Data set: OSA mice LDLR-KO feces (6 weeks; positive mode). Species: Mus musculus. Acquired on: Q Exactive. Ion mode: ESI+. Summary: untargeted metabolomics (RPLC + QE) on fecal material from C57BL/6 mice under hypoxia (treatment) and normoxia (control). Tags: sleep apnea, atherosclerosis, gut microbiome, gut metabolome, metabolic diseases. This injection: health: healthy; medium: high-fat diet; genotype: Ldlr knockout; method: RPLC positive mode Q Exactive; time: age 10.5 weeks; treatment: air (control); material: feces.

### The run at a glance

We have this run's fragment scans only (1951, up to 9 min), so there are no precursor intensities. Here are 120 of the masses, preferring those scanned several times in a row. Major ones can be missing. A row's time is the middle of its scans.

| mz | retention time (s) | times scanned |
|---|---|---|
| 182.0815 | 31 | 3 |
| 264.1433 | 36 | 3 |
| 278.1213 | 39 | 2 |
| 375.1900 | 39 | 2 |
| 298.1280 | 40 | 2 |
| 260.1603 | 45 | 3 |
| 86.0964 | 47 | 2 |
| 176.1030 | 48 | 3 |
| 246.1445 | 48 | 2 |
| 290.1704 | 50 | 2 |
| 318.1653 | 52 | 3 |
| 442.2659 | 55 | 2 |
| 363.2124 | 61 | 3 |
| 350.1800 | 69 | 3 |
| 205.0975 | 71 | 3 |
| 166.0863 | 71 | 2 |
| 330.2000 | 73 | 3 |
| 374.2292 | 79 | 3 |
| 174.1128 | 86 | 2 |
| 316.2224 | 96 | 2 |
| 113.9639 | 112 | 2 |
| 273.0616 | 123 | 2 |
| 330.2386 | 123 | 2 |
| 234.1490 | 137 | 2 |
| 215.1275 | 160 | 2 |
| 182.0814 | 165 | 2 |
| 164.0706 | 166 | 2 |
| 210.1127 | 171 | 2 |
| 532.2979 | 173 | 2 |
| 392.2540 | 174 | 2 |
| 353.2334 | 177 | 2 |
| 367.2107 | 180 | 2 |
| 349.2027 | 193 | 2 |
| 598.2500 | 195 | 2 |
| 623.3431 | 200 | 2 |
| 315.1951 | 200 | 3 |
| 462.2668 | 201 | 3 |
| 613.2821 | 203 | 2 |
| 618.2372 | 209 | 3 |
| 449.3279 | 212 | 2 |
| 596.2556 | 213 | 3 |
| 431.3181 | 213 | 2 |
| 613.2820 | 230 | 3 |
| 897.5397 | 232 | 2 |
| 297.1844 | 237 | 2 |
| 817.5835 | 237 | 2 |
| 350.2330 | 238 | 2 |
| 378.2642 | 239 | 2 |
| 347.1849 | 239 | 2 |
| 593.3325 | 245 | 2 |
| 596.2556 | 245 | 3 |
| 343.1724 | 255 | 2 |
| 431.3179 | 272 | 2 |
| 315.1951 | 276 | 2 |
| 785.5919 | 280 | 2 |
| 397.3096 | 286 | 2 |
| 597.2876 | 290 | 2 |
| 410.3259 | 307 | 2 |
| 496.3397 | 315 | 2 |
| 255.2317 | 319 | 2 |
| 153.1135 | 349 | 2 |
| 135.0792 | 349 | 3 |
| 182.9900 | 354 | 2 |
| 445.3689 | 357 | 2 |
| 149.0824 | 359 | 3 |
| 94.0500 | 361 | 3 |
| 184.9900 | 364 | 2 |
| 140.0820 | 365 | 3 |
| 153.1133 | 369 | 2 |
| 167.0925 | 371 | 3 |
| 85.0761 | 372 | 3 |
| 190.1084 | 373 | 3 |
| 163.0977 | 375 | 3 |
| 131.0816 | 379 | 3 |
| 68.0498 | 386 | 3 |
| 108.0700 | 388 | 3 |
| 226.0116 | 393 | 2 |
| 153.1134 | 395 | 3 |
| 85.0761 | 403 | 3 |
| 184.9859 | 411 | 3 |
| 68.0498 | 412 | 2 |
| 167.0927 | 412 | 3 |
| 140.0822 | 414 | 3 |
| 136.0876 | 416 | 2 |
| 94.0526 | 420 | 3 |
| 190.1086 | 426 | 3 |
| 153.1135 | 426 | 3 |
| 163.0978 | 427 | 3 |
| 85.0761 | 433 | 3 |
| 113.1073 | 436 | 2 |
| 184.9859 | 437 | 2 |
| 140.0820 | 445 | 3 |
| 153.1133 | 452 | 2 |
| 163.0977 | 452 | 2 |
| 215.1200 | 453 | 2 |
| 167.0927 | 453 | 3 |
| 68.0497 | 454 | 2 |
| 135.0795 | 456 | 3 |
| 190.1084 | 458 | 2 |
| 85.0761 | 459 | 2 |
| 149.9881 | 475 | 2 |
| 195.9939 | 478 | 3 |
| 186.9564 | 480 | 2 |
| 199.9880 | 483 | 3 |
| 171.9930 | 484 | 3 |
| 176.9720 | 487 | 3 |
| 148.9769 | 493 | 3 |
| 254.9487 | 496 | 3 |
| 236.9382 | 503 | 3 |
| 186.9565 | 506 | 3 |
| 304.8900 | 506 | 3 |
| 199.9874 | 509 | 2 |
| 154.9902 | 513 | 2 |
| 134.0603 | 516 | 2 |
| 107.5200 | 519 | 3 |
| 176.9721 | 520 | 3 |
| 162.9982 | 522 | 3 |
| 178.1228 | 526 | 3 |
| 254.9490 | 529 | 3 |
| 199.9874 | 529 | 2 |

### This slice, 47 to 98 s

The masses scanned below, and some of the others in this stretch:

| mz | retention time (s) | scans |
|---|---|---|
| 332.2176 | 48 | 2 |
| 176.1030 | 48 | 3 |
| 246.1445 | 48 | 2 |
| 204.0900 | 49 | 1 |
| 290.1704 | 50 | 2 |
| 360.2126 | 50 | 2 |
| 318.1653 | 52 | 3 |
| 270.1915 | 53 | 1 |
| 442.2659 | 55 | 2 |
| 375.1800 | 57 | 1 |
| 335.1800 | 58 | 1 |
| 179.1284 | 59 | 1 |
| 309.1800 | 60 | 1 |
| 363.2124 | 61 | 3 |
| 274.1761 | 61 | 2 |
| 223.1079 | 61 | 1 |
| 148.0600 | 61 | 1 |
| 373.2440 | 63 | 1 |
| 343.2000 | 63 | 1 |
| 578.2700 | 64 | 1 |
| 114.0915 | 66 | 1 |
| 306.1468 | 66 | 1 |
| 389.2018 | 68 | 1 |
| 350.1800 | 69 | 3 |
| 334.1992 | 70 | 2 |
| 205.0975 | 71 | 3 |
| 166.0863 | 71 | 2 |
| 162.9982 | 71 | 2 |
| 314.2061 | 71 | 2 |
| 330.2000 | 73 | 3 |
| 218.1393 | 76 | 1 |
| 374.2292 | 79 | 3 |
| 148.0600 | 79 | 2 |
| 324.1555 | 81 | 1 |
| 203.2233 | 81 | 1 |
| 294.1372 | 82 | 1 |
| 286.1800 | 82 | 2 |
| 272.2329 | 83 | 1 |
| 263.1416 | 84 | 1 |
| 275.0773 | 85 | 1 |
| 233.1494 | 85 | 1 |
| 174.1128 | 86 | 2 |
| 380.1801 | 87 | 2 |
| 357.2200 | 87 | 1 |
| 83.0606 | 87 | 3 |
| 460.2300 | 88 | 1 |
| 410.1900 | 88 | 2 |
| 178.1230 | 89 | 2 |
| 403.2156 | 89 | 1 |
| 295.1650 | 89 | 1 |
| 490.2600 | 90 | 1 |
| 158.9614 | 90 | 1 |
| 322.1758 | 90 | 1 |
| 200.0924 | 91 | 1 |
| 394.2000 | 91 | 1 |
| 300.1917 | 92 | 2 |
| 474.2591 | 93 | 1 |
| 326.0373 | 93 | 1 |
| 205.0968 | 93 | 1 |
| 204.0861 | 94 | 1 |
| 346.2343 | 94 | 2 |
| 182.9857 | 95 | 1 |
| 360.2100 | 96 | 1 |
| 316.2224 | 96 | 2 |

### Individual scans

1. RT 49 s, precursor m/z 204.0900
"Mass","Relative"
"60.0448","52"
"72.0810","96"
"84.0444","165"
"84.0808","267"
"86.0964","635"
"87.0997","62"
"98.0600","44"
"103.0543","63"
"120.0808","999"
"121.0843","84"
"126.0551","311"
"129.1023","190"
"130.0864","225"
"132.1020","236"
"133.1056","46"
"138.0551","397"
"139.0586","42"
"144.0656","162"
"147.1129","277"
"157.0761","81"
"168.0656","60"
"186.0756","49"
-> By mass alone: 157.0761 C10H9N2+, 86.0964 C5H12N+, 84.0808 C5H10N+, 84.0444 C4H6NO+, 72.0810 C4H10N+, 60.0448 C2H6NO+. No formula scored well. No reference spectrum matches.

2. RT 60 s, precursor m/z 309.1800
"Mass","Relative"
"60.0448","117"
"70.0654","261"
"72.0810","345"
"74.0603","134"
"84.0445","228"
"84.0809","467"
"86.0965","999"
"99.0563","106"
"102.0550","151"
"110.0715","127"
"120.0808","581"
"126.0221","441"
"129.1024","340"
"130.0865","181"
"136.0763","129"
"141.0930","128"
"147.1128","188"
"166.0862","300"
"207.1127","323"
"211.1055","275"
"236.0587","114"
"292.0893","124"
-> Likely formula C16H24N2O4 ([M+H]+, ion C16H25N2O4+).
Peaks:
m/z 207.1127 C11H15N2O2+
m/z 166.0862 C9H12NO2+
m/z 147.1128 C6H15N2O2+
m/z 136.0763 C8H10NO+
m/z 130.0865 C6H12NO2+
m/z 129.1024 C6H13N2O+
m/z 120.0808 C8H10N+
m/z 102.0550 C4H8NO2+
m/z 99.0563 C4H7N2O+
m/z 86.0965 C5H12N+
m/z 84.0809 C5H10N+
m/z 84.0445 C4H6NO+
m/z 74.0603 C3H8NO+
m/z 72.0810 C4H10N+
m/z 70.0654 C4H8N+
m/z 60.0448 C2H6NO+

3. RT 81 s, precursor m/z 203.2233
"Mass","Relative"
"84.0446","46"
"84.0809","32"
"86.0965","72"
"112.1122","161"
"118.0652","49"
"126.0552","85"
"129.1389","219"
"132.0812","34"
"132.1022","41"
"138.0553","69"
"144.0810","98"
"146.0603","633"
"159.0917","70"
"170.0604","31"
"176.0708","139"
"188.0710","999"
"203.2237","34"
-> The ion is C10H27N4+. Some main peaks are unassigned, so the spectrum may be mixed.

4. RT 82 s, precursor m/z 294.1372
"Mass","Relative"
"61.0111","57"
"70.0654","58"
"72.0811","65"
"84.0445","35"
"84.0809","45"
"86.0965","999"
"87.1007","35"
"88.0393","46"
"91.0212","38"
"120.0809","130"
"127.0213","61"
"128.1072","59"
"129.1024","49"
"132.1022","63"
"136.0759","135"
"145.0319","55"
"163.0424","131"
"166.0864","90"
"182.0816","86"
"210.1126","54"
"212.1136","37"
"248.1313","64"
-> Tentative formulas, best first: C12H24NO5S+, score 0.84. If right, neutral C12H23NO5S, [M+H]+. If C12H24NO5S+: peaks explained: 248.1313 C11H22NO3S+, 210.1126 C11H16NO3+, 182.0816 C9H12NO3+, 166.0864 C9H12NO2+, 163.0424 C6H11O3S+, 145.0319 C6H9O2S+, 136.0759 C8H10NO+, 132.1022 C6H14NO2+, 128.1072 C7H14NO+, 127.0213 C6H7OS+, 120.0809 C8H10N+, 88.0393 C3H6NO2+, 86.0965 C5H12N+, 84.0809 C5H10N+, 72.0811 C4H10N+, 70.0654 C4H8N+, 61.0111 C2H5S+. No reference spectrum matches.

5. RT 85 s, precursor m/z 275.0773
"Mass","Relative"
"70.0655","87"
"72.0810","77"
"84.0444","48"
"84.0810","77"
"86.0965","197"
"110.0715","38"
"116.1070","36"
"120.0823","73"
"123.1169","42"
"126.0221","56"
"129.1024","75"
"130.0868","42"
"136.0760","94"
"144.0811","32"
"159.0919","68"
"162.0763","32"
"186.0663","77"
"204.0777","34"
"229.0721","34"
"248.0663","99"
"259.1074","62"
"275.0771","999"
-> Mass differences fit HCN to 248.0663, CH2O2 to 229.0721. By mass alone: 144.0811 C10H10N+, 123.1169 C9H15+, 86.0965 C5H12N+, 84.0810 C5H10N+, 84.0444 C4H6NO+, 72.0810 C4H10N+, 70.0655 C4H8N+. No formula scored well. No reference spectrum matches.

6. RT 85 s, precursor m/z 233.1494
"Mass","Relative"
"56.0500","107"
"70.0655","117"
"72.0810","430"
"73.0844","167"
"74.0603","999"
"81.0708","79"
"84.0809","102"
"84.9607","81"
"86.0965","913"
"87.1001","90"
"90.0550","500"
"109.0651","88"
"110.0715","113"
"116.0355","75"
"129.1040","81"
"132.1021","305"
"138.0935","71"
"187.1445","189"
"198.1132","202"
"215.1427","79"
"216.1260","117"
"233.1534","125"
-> Likely formula C10H20N2O4 ([M+H]+, ion C10H21N2O4+). Class: Carboxylic acids and derivatives.
Structure candidates for C10H20N2O4 [M+H]+, most likely first:
Threonylleucine, CC(C)CC(NC(=O)C(N)C(C)O)C(=O)O, p=0.12
Thr-Ile, CCC(C)C(NC(=O)C(N)C(C)O)C(=O)O, p=0.08
other, p=0.80
Peaks:
m/z 198.1132 C10H16NO3+ loss of H2O + NH3
m/z 187.1445 C9H19N2O2+ loss of CH2O2
m/z 132.1021 C6H14NO2+
m/z 109.0651 C7H9O+
m/z 90.0550 C3H8NO2+
m/z 86.0965 C5H12N+
m/z 84.0809 C5H10N+
m/z 81.0708 C6H9+
m/z 74.0603 C3H8NO+
m/z 72.0810 C4H10N+
m/z 70.0655 C4H8N+
m/z 56.0500 C3H6N+

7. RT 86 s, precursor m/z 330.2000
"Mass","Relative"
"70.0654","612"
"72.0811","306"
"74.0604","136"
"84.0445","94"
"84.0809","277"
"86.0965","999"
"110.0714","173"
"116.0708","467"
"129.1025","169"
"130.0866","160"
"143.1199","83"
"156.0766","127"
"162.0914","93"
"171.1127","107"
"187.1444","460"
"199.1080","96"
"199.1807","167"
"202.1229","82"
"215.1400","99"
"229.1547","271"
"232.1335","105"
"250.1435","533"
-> Likely formula C15H27N3O5 ([M+H]+, ion C15H28N3O5+). A better scan would help confirm this.
Peaks:
m/z 250.1435 C14H20NO3+
m/z 232.1335 C14H18NO2+
m/z 229.1547 C11H21N2O3+
m/z 215.1400 C10H19N2O3+
m/z 202.1229 C13H16NO+
m/z 199.1807 C11H23N2O+
m/z 199.1080 C9H15N2O3+
m/z 187.1444 C9H19N2O2+
m/z 171.1127 C8H15N2O2+
m/z 162.0914 C10H12NO+
m/z 156.0766 C6H10N3O2+
m/z 130.0866 C6H12NO2+
m/z 129.1025 C6H13N2O+
m/z 116.0708 C5H10NO2+
m/z 110.0714 C5H8N3+
m/z 86.0965 C5H12N+
m/z 84.0809 C5H10N+
m/z 84.0445 C4H6NO+
m/z 74.0604 C3H8NO+
m/z 72.0811 C4H10N+
m/z 70.0654 C4H8N+

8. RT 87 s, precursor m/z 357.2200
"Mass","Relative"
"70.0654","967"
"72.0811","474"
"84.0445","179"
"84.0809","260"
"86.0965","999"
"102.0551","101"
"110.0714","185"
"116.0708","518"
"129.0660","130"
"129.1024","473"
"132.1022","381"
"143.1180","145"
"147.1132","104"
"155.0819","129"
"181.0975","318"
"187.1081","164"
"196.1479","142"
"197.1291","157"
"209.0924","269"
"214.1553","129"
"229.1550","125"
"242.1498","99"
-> Tentative formulas, best first: C18H33N2O3S+, score 0.72. If right, neutral C18H32N2O3S, [M+H]+. If C18H33N2O3S+: fragment formulas: 229.1550 C11H21N2O3+, 209.0924 C10H13N2O3+, 197.1291 C10H17N2O2+, 187.1081 C8H15N2O3+, 181.0975 C9H13N2O2+, 155.0819 C7H11N2O2+, 147.1132 C6H15N2O2+, 143.1180 C7H15N2O+, 132.1022 C6H14NO2+, 129.1024 C6H13N2O+, 129.0660 C5H9N2O2+, 116.0708 C5H10NO2+, 102.0551 C4H8NO2+, 86.0965 C5H12N+, 84.0809 C5H10N+, 84.0445 C4H6NO+, 72.0811 C4H10N+, 70.0654 C4H8N+. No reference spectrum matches.

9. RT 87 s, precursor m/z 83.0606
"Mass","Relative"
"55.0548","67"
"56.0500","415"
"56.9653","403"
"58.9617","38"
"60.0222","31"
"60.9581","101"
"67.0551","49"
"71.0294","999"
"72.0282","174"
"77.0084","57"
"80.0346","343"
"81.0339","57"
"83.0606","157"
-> Ion formula probably C4H7N2+. Possibly formed in the source. Some main peaks are unassigned, so the spectrum may be mixed.

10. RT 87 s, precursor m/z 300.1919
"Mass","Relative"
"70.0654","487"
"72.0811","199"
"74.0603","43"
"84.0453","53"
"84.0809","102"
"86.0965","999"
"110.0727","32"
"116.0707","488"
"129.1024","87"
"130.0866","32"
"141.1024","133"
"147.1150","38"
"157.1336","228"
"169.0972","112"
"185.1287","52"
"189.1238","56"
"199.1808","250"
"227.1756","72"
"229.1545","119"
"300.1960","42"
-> Tentatively Ala-Pro-Ile, CCC(C)C(NC(=O)C1CCCN1C(=O)C(C)N)C(=O)O or a related isomer (C14H25N3O4, [M+H]+). Class: Carboxylic acids and derivatives.
Structure candidates for C14H25N3O4 [M+H]+, most likely first:
Ala-Pro-Ile, CCC(C)C(NC(=O)C1CCCN1C(=O)C(C)N)C(=O)O, p=0.10
Ala-Pro-Leu, CC(C)CC(NC(=O)C1CCCN1C(=O)C(C)N)C(=O)O, p=0.05
other, p=0.85
Peaks:
m/z 229.1545 C11H21N2O3+ loss of C3H5NO
m/z 227.1756 C12H23N2O2+ loss of C2H3NO2
m/z 199.1808 C11H23N2O+
m/z 189.1238 C8H17N2O3+
m/z 185.1287 C9H17N2O2+
m/z 169.0972 C8H13N2O2+
m/z 157.1336 C8H17N2O+
m/z 141.1024 C7H13N2O+
m/z 129.1024 C6H13N2O+
m/z 116.0707 C5H10NO2+
m/z 86.0965 C5H12N+
m/z 84.0809 C5H10N+
m/z 84.0453 C4H6NO+
m/z 74.0603 C3H8NO+
m/z 72.0811 C4H10N+
m/z 70.0654 C4H8N+

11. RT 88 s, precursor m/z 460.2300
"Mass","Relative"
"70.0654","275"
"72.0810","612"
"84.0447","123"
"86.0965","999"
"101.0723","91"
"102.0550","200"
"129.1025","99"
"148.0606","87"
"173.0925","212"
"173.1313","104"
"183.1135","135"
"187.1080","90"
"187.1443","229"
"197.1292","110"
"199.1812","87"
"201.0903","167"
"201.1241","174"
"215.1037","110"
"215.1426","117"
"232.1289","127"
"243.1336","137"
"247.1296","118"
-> By mass alone: 102.0550 C4H8NO2+, 86.0965 C5H12N+, 84.0447 C4H6NO+, 72.0810 C4H10N+, 70.0654 C4H8N+. No formula scored well. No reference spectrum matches.

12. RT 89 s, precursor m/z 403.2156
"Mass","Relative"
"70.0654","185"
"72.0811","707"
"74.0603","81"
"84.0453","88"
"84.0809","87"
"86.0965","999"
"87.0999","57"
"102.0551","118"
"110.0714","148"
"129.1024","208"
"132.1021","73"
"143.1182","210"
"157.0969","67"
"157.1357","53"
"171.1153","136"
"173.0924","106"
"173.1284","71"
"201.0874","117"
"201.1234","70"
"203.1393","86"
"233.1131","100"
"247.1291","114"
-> Ion formula probably C17H31N4O7+.
Peaks:
m/z 247.1291 C10H19N2O5+
m/z 233.1131 C9H17N2O5+
m/z 203.1393 C9H19N2O3+
m/z 201.1234 C9H17N2O3+
m/z 201.0874 C8H13N2O4+
m/z 173.1284 C8H17N2O2+
m/z 173.0924 C7H13N2O3+
m/z 157.0969 C7H13N2O2+
m/z 143.1182 C7H15N2O+
m/z 132.1021 C6H14NO2+
m/z 129.1024 C6H13N2O+
m/z 110.0714 C5H8N3+
m/z 102.0551 C4H8NO2+
m/z 86.0965 C5H12N+
m/z 84.0809 C5H10N+
m/z 84.0453 C4H6NO+
m/z 74.0603 C3H8NO+
m/z 72.0811 C4H10N+
m/z 70.0654 C4H8N+

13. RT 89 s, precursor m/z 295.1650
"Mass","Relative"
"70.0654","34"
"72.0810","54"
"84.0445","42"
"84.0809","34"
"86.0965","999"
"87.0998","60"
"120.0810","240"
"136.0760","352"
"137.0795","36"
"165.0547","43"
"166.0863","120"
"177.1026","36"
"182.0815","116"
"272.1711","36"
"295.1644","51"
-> Likely formula C15H22N2O4 ([M+H]+, ion C15H23N2O4+). Class: Carboxylic acids and derivatives.
Structure candidates for C15H22N2O4 [M+H]+, most likely first:
Ile-Tyr, CCC(C)C(N)C(=O)NC(Cc1ccc(O)cc1)C(=O)O, p=0.27
H-Leu-Tyr-OH, CC(C)CC(N)C(=O)NC(Cc1ccc(O)cc1)C(=O)O, p=0.11
other, p=0.62
Peaks:
m/z 295.1644 C15H23N2O4+ precursor
m/z 182.0815 C9H12NO3+
m/z 166.0863 C9H12NO2+
m/z 165.0547 C9H9O3+
m/z 136.0760 C8H10NO+
m/z 120.0810 C8H10N+
m/z 86.0965 C5H12N+
m/z 84.0445 C4H6NO+
m/z 72.0810 C4H10N+

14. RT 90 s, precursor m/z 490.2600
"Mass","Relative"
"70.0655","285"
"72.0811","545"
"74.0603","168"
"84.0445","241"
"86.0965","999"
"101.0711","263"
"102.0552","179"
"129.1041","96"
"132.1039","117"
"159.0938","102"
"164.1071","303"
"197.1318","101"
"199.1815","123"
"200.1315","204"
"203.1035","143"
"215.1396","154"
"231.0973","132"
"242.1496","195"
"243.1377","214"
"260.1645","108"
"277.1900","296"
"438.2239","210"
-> By mass alone: 102.0552 C4H8NO2+, 101.0711 C4H9N2O+, 86.0965 C5H12N+, 84.0445 C4H6NO+, 74.0603 C3H8NO+, 72.0811 C4H10N+, 70.0655 C4H8N+. No formula scored well. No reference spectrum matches.

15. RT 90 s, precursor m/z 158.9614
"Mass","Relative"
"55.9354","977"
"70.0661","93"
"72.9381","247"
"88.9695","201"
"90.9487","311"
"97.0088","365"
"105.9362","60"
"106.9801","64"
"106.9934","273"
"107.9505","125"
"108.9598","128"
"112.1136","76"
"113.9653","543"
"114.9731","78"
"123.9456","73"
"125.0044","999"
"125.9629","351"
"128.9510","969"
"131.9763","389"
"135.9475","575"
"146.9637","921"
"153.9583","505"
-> Likely salt cluster ion.

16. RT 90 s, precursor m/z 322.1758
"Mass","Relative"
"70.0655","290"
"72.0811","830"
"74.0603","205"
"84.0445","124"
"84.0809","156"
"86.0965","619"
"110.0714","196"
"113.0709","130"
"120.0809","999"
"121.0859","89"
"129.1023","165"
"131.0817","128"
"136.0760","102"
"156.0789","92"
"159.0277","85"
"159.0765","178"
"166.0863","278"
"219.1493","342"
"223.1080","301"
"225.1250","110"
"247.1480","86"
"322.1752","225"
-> Comes out with scan 10, and the two masses fit one molecule, C14H25N3O4, as [M+H]+ there and [M+Na]+ here. Going by this scan only: Ion formula probably C16H24N3O4+.
Structure candidates for C16H23N3O4 [M+H]+, most likely first:
Phe-Val-Gly, CC(C)C(NC(=O)C(N)Cc1ccccc1)C(=O)NCC(=O)O, p=0.15
other, p=0.85
Peaks:
m/z 322.1752 C16H24N3O4+ precursor
m/z 225.1250 C11H17N2O3+ loss of C5H7NO
m/z 223.1080 C11H15N2O3+ loss of C5H9NO
m/z 219.1493 C13H19N2O+
m/z 166.0863 C9H12NO2+
m/z 159.0765 C6H11N2O3+
m/z 136.0760 C8H10NO+
m/z 131.0817 C5H11N2O2+
m/z 129.1023 C6H13N2O+
m/z 120.0809 C8H10N+
m/z 113.0709 C5H9N2O+
m/z 110.0714 C5H8N3+
m/z 86.0965 C5H12N+
m/z 84.0809 C5H10N+
m/z 84.0445 C4H6NO+
m/z 74.0603 C3H8NO+
m/z 72.0811 C4H10N+
m/z 70.0655 C4H8N+

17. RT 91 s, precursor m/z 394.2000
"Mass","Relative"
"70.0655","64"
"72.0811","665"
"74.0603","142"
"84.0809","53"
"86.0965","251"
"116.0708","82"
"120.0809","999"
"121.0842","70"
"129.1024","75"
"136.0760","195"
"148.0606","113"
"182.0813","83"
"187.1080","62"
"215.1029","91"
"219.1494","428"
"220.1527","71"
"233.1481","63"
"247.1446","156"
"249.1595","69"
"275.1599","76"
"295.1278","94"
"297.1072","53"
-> Tentatively Val-Phe-Glu, CC(C)C(N)C(=O)NC(Cc1ccccc1)C(=O)NC(CCC(=O)O)C(=O)O or a related isomer (C19H27N3O6, [M+H]+).
Peaks:
m/z 297.1072 C13H17N2O6+ loss of C6H11N
m/z 295.1278 C14H19N2O5+ loss of C5H9NO
m/z 275.1599 C12H23N2O5+
m/z 249.1595 C14H21N2O2+
m/z 247.1446 C14H19N2O2+
m/z 233.1481 C10H21N2O4+
m/z 219.1494 C13H19N2O+
m/z 215.1029 C9H15N2O4+
m/z 187.1080 C8H15N2O3+
m/z 182.0813 C9H12NO3+
m/z 148.0606 C5H10NO4+
m/z 136.0760 C8H10NO+
m/z 129.1024 C6H13N2O+
m/z 120.0809 C8H10N+
m/z 116.0708 C5H10NO2+
m/z 86.0965 C5H12N+
m/z 84.0809 C5H10N+
m/z 74.0603 C3H8NO+
m/z 72.0811 C4H10N+
m/z 70.0655 C4H8N+

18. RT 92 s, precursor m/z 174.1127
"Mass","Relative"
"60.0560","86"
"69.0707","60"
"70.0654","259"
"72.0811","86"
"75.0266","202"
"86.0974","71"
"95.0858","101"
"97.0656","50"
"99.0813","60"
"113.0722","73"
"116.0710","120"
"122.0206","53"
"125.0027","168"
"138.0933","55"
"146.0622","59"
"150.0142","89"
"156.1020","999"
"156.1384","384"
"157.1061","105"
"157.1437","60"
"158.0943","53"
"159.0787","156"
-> Likely formula C8H15NO3 ([M+H]+, ion C8H16NO3+).
Peaks:
m/z 156.1020 C8H14NO2+ loss of H2O
m/z 116.0710 C5H10NO2+ loss of C3H6O
m/z 99.0813 C6H11O+ loss of C2H5NO2
m/z 97.0656 C6H9O+ loss of C2H7NO2
m/z 95.0858 C7H11+ loss of CH5NO3
m/z 86.0974 C5H12N+ loss of C3H4O3
m/z 72.0811 C4H10N+
m/z 70.0654 C4H8N+
m/z 69.0707 C5H9+

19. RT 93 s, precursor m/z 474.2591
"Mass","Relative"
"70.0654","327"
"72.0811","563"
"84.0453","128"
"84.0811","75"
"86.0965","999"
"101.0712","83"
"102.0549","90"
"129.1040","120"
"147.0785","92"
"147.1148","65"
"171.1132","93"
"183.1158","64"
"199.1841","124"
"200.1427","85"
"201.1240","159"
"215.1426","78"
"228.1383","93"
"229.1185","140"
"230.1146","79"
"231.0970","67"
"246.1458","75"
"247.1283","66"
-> Ion formula probably C20H36N5O8+. A better scan would help confirm this.
Peaks:
m/z 247.1283 C10H19N2O5+
m/z 246.1458 C10H20N3O4+
m/z 231.0970 C9H15N2O5+
m/z 230.1146 C9H16N3O4+
m/z 229.1185 C10H17N2O4+
m/z 228.1383 C15H18NO+
m/z 215.1426 C15H19O+
m/z 201.1240 C9H17N2O3+
m/z 200.1427 C14H18N+
m/z 183.1158 C14H15+
m/z 171.1132 C8H15N2O2+
m/z 102.0549 C4H8NO2+
m/z 101.0712 C4H9N2O+
m/z 86.0965 C5H12N+
m/z 84.0811 C5H10N+
m/z 84.0453 C4H6NO+
m/z 72.0811 C4H10N+
m/z 70.0654 C4H8N+

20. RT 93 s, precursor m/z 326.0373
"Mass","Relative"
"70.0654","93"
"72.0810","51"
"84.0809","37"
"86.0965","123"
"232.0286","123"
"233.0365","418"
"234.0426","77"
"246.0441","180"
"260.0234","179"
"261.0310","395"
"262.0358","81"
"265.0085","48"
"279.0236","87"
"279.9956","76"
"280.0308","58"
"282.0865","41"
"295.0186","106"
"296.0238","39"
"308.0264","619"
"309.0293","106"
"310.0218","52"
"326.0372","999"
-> Likely Urothion, CSc1c(C(O)CO)sc2nc3nc(N)[nH]c(=O)c3nc12 (C11H11N5O3S2, [M+H]+). Class: Pteridines and derivatives.
Structure candidates for C11H11N5O3S2 [M+H]+, most likely first:
Urothion, CSc1c(C(O)CO)sc2nc3nc(N)[nH]c(=O)c3nc12, p=0.77
other, p=0.23
Peaks:
m/z 326.0372 C11H12N5O3S2+ precursor
m/z 308.0264 C11H10N5O2S2+ loss of H2O
m/z 295.0186 C10H9N5O2S2+•
m/z 280.0308 C10H10N5OS2+ loss of CH2O2
m/z 279.9956 C9H6N5O2S2+ loss of C2H6O
m/z 279.0236 C10H9N5OS2+•
m/z 261.0310 C10H7N5O2S+•
m/z 260.0234 C10H6N5O2S+
m/z 246.0441 C10H8N5OS+ loss of CH4O2S
m/z 232.0286 C9H6N5OS+ loss of C2H6O2S
m/z 70.0654 C4H8N+

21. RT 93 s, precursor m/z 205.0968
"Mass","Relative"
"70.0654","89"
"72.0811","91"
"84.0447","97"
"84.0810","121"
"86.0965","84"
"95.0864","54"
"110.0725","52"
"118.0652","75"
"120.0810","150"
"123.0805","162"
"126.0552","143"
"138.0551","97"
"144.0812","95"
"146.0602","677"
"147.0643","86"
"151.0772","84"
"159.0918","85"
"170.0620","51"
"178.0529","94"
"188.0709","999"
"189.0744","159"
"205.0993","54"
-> [M+H]+ of C11H12N2O2; best candidate, uncertain: Tryptophan, NC(Cc1c[nH]c2ccccc12)C(=O)O.
Structure candidates for C11H12N2O2 [M+H]+, most likely first:
Tryptophan, NC(Cc1c[nH]c2ccccc12)C(=O)O, p=0.51
2-(1H-indol-3-ylmethylamino)acetic acid, O=C(O)CNCc1c[nH]c2ccccc12, p=0.10
other, p=0.39
Peaks:
m/z 205.0993 C11H13N2O2+ precursor
m/z 188.0709 C11H10NO2+ loss of NH3
m/z 159.0918 C10H11N2+ loss of CH2O2
m/z 146.0602 C9H8NO+ loss of C2H5NO
m/z 144.0812 C10H10N+ loss of CH3NO2
m/z 138.0551 C7H8NO2+ loss of C4H5N
m/z 126.0552 C6H8NO2+ loss of C5H5N
m/z 123.0805 C8H11O+ loss of C3H2N2O
m/z 120.0810 C8H10N+ loss of C3H3NO2
m/z 118.0652 C8H8N+ loss of C3H5NO2
m/z 95.0864 C7H11+
m/z 84.0810 C5H10N+
m/z 84.0447 C4H6NO+
m/z 70.0654 C4H8N+

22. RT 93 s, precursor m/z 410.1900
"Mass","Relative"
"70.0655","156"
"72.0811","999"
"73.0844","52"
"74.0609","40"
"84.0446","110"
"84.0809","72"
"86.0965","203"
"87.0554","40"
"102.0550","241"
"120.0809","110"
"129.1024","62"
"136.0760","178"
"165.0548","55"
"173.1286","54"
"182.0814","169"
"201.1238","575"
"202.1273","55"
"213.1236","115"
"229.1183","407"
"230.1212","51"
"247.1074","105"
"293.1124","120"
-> Likely formula C19H27N3O7 ([M+H]+, ion C19H28N3O7+).
Structure candidates for C19H27N3O7 [M+H]+, most likely first:
Val-Glu-Tyr, CC(C)C(N)C(=O)NC(CCC(=O)O)C(=O)NC(Cc1ccc(O)cc1)C(=O)O, p=0.15
Glu-Val-Tyr, CC(C)C(NC(=O)C(N)CCC(=O)O)C(=O)NC(Cc1ccc(O)cc1)C(=O)O, p=0.09
other, p=0.76
Peaks:
m/z 293.1124 C14H17N2O5+
m/z 247.1074 C13H15N2O3+
m/z 229.1183 C10H17N2O4+
m/z 213.1236 C10H17N2O3+
m/z 201.1238 C9H17N2O3+
m/z 182.0814 C9H12NO3+
m/z 173.1286 C8H17N2O2+
m/z 165.0548 C9H9O3+
m/z 136.0760 C8H10NO+
m/z 129.1024 C6H13N2O+
m/z 120.0809 C8H10N+
m/z 102.0550 C4H8NO2+
m/z 86.0965 C5H12N+
m/z 84.0809 C5H10N+
m/z 84.0446 C4H6NO+
m/z 74.0609 C3H8NO+
m/z 72.0811 C4H10N+
m/z 70.0655 C4H8N+

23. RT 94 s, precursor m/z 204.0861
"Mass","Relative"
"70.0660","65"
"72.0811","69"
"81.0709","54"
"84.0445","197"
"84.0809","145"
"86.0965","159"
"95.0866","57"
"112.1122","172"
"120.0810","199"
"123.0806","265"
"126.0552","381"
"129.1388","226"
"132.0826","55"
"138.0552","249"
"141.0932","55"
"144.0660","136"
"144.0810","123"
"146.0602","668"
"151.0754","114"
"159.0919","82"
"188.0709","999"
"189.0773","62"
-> Ion formula probably C8H14NO5+. Some main peaks are unassigned, so the spectrum may be mixed.

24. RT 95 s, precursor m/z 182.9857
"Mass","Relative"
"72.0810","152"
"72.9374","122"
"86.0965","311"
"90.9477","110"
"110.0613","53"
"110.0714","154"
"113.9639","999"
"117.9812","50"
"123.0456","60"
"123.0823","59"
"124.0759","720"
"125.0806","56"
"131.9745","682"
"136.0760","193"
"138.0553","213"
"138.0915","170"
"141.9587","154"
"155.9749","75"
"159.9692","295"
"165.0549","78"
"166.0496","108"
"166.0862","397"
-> Probably not a sample metabolite as such: iron adduct ion, FeC5H7N2O2+.

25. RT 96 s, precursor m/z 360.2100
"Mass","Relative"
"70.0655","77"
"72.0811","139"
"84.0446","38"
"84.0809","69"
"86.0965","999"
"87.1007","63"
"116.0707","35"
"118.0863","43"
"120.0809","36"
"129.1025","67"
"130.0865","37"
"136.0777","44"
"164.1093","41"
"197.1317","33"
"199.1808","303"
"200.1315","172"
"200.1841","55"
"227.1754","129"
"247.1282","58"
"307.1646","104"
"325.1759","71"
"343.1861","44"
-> Tentatively Leu-Leu-Asp, CC(C)CC(N)C(=O)NC(CC(C)C)C(=O)NC(CC(=O)O)C(=O)O or a related isomer (C16H29N3O6, [M+H]+).
Structure candidates for C16H29N3O6 [M+H]+, most likely first:
Leu-Leu-Asp, CC(C)CC(N)C(=O)NC(CC(C)C)C(=O)NC(CC(=O)O)C(=O)O, p=0.30
Leu-Ile-Asp, CCC(C)C(NC(=O)C(N)CC(C)C)C(=O)NC(CC(=O)O)C(=O)O, p=0.07
Ile-Leu-Asp, CCC(C)C(N)C(=O)NC(CC(C)C)C(=O)NC(CC(=O)O)C(=O)O, p=0.05
Ile-Ile-Asp, CCC(C)C(N)C(=O)NC(C(=O)NC(CC(=O)O)C(=O)O)C(C)CC, p=0.05
other, p=0.53
Peaks:
m/z 343.1861 C16H27N2O6+ loss of NH3
m/z 325.1759 C16H25N2O5+ loss of H2O + NH3
m/z 307.1646 C16H23N2O4+ loss of 2 H2O + NH3
m/z 247.1282 C10H19N2O5+
m/z 227.1754 C12H23N2O2+
m/z 200.1315 C13H16N2+•
m/z 199.1808 C11H23N2O+
m/z 129.1025 C6H13N2O+
m/z 118.0863 C5H12NO2+
m/z 86.0965 C5H12N+
m/z 84.0809 C5H10N+
m/z 72.0811 C4H10N+
m/z 70.0655 C4H8N+

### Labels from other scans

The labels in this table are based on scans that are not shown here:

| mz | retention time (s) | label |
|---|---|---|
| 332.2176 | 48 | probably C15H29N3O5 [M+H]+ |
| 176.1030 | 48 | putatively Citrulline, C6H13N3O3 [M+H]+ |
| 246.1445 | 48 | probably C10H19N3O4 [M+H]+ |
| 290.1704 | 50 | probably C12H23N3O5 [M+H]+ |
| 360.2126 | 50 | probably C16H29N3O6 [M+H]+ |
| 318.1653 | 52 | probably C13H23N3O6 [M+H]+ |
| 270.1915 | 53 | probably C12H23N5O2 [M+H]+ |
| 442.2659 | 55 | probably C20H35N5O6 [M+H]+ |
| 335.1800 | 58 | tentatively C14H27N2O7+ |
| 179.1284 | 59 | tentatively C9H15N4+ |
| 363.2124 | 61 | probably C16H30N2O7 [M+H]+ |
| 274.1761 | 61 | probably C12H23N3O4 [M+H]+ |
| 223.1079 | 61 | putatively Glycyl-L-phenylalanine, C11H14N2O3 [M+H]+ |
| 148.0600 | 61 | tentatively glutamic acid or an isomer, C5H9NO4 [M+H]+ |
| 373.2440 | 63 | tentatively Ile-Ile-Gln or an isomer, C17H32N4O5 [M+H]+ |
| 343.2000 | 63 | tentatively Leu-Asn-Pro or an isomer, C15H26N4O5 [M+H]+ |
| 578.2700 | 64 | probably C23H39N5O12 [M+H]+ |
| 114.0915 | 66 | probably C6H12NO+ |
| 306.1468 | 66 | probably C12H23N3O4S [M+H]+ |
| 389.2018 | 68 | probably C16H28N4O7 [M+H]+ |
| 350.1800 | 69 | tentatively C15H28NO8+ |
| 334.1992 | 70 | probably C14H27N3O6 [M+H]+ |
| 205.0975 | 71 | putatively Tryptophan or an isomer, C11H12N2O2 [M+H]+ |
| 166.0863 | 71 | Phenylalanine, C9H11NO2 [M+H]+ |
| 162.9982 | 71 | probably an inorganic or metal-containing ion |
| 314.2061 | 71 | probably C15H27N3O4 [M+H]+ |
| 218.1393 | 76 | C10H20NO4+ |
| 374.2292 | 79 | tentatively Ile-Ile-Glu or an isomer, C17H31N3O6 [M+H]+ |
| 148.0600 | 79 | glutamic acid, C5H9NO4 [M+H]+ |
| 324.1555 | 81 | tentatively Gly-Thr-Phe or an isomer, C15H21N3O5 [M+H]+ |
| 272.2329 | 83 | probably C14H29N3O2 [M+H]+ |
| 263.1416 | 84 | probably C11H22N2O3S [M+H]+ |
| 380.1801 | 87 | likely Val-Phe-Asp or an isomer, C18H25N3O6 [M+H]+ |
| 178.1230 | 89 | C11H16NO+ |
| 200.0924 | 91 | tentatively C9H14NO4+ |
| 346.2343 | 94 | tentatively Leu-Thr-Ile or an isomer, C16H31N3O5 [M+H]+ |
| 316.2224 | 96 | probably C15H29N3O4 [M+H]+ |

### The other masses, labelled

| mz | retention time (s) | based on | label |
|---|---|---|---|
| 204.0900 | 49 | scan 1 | unknown |
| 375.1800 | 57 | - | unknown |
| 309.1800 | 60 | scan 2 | probably C16H24N2O4 [M+H]+ |
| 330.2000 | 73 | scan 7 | probably C15H27N3O5 [M+H]+ |
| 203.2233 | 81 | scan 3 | probably C10H27N4+ (the spectrum may be mixed) |
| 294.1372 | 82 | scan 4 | unknown |
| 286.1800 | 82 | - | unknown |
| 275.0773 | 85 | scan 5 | unknown |
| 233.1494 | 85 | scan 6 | probably C10H20N2O4 [M+H]+ |
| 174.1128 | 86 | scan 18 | probably C8H15NO3 [M+H]+ |
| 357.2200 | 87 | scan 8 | unknown |
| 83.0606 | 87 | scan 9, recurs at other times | tentatively C4H7N2+ (the spectrum may be mixed) (perhaps background, or a peak's tail) |
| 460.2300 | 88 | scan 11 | unknown |
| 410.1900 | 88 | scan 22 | probably C19H27N3O7 [M+H]+ |
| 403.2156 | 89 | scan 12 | tentatively C17H31N4O7+ |
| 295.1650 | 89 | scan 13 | probably C15H22N2O4 [M+H]+ |
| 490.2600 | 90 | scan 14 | unknown |
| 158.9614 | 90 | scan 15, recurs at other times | probably a salt cluster ion (perhaps background, or a peak's tail) |
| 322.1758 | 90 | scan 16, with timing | tentatively C16H24N3O4+, though it may just be [M+Na]+ of the molecule that gives 300.1917 (tentatively Ala-Pro-Ile or an isomer) |
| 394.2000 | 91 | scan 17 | tentatively Val-Phe-Glu or an isomer, C19H27N3O6 [M+H]+ |
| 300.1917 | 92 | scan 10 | tentatively Ala-Pro-Ile or an isomer, C14H25N3O4 [M+H]+ |
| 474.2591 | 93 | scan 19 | tentatively C20H36N5O8+ |
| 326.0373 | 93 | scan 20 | likely Urothion, C11H11N5O3S2 [M+H]+ |
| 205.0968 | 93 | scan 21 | tentatively Tryptophan, C11H12N2O2 [M+H]+ |
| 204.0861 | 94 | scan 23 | tentatively C8H14NO5+ (the spectrum may be mixed) |
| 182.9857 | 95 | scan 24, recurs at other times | probably an iron adduct ion (perhaps background, or a peak's tail) |
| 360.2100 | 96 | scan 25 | tentatively Leu-Leu-Asp or an isomer, C16H29N3O6 [M+H]+ |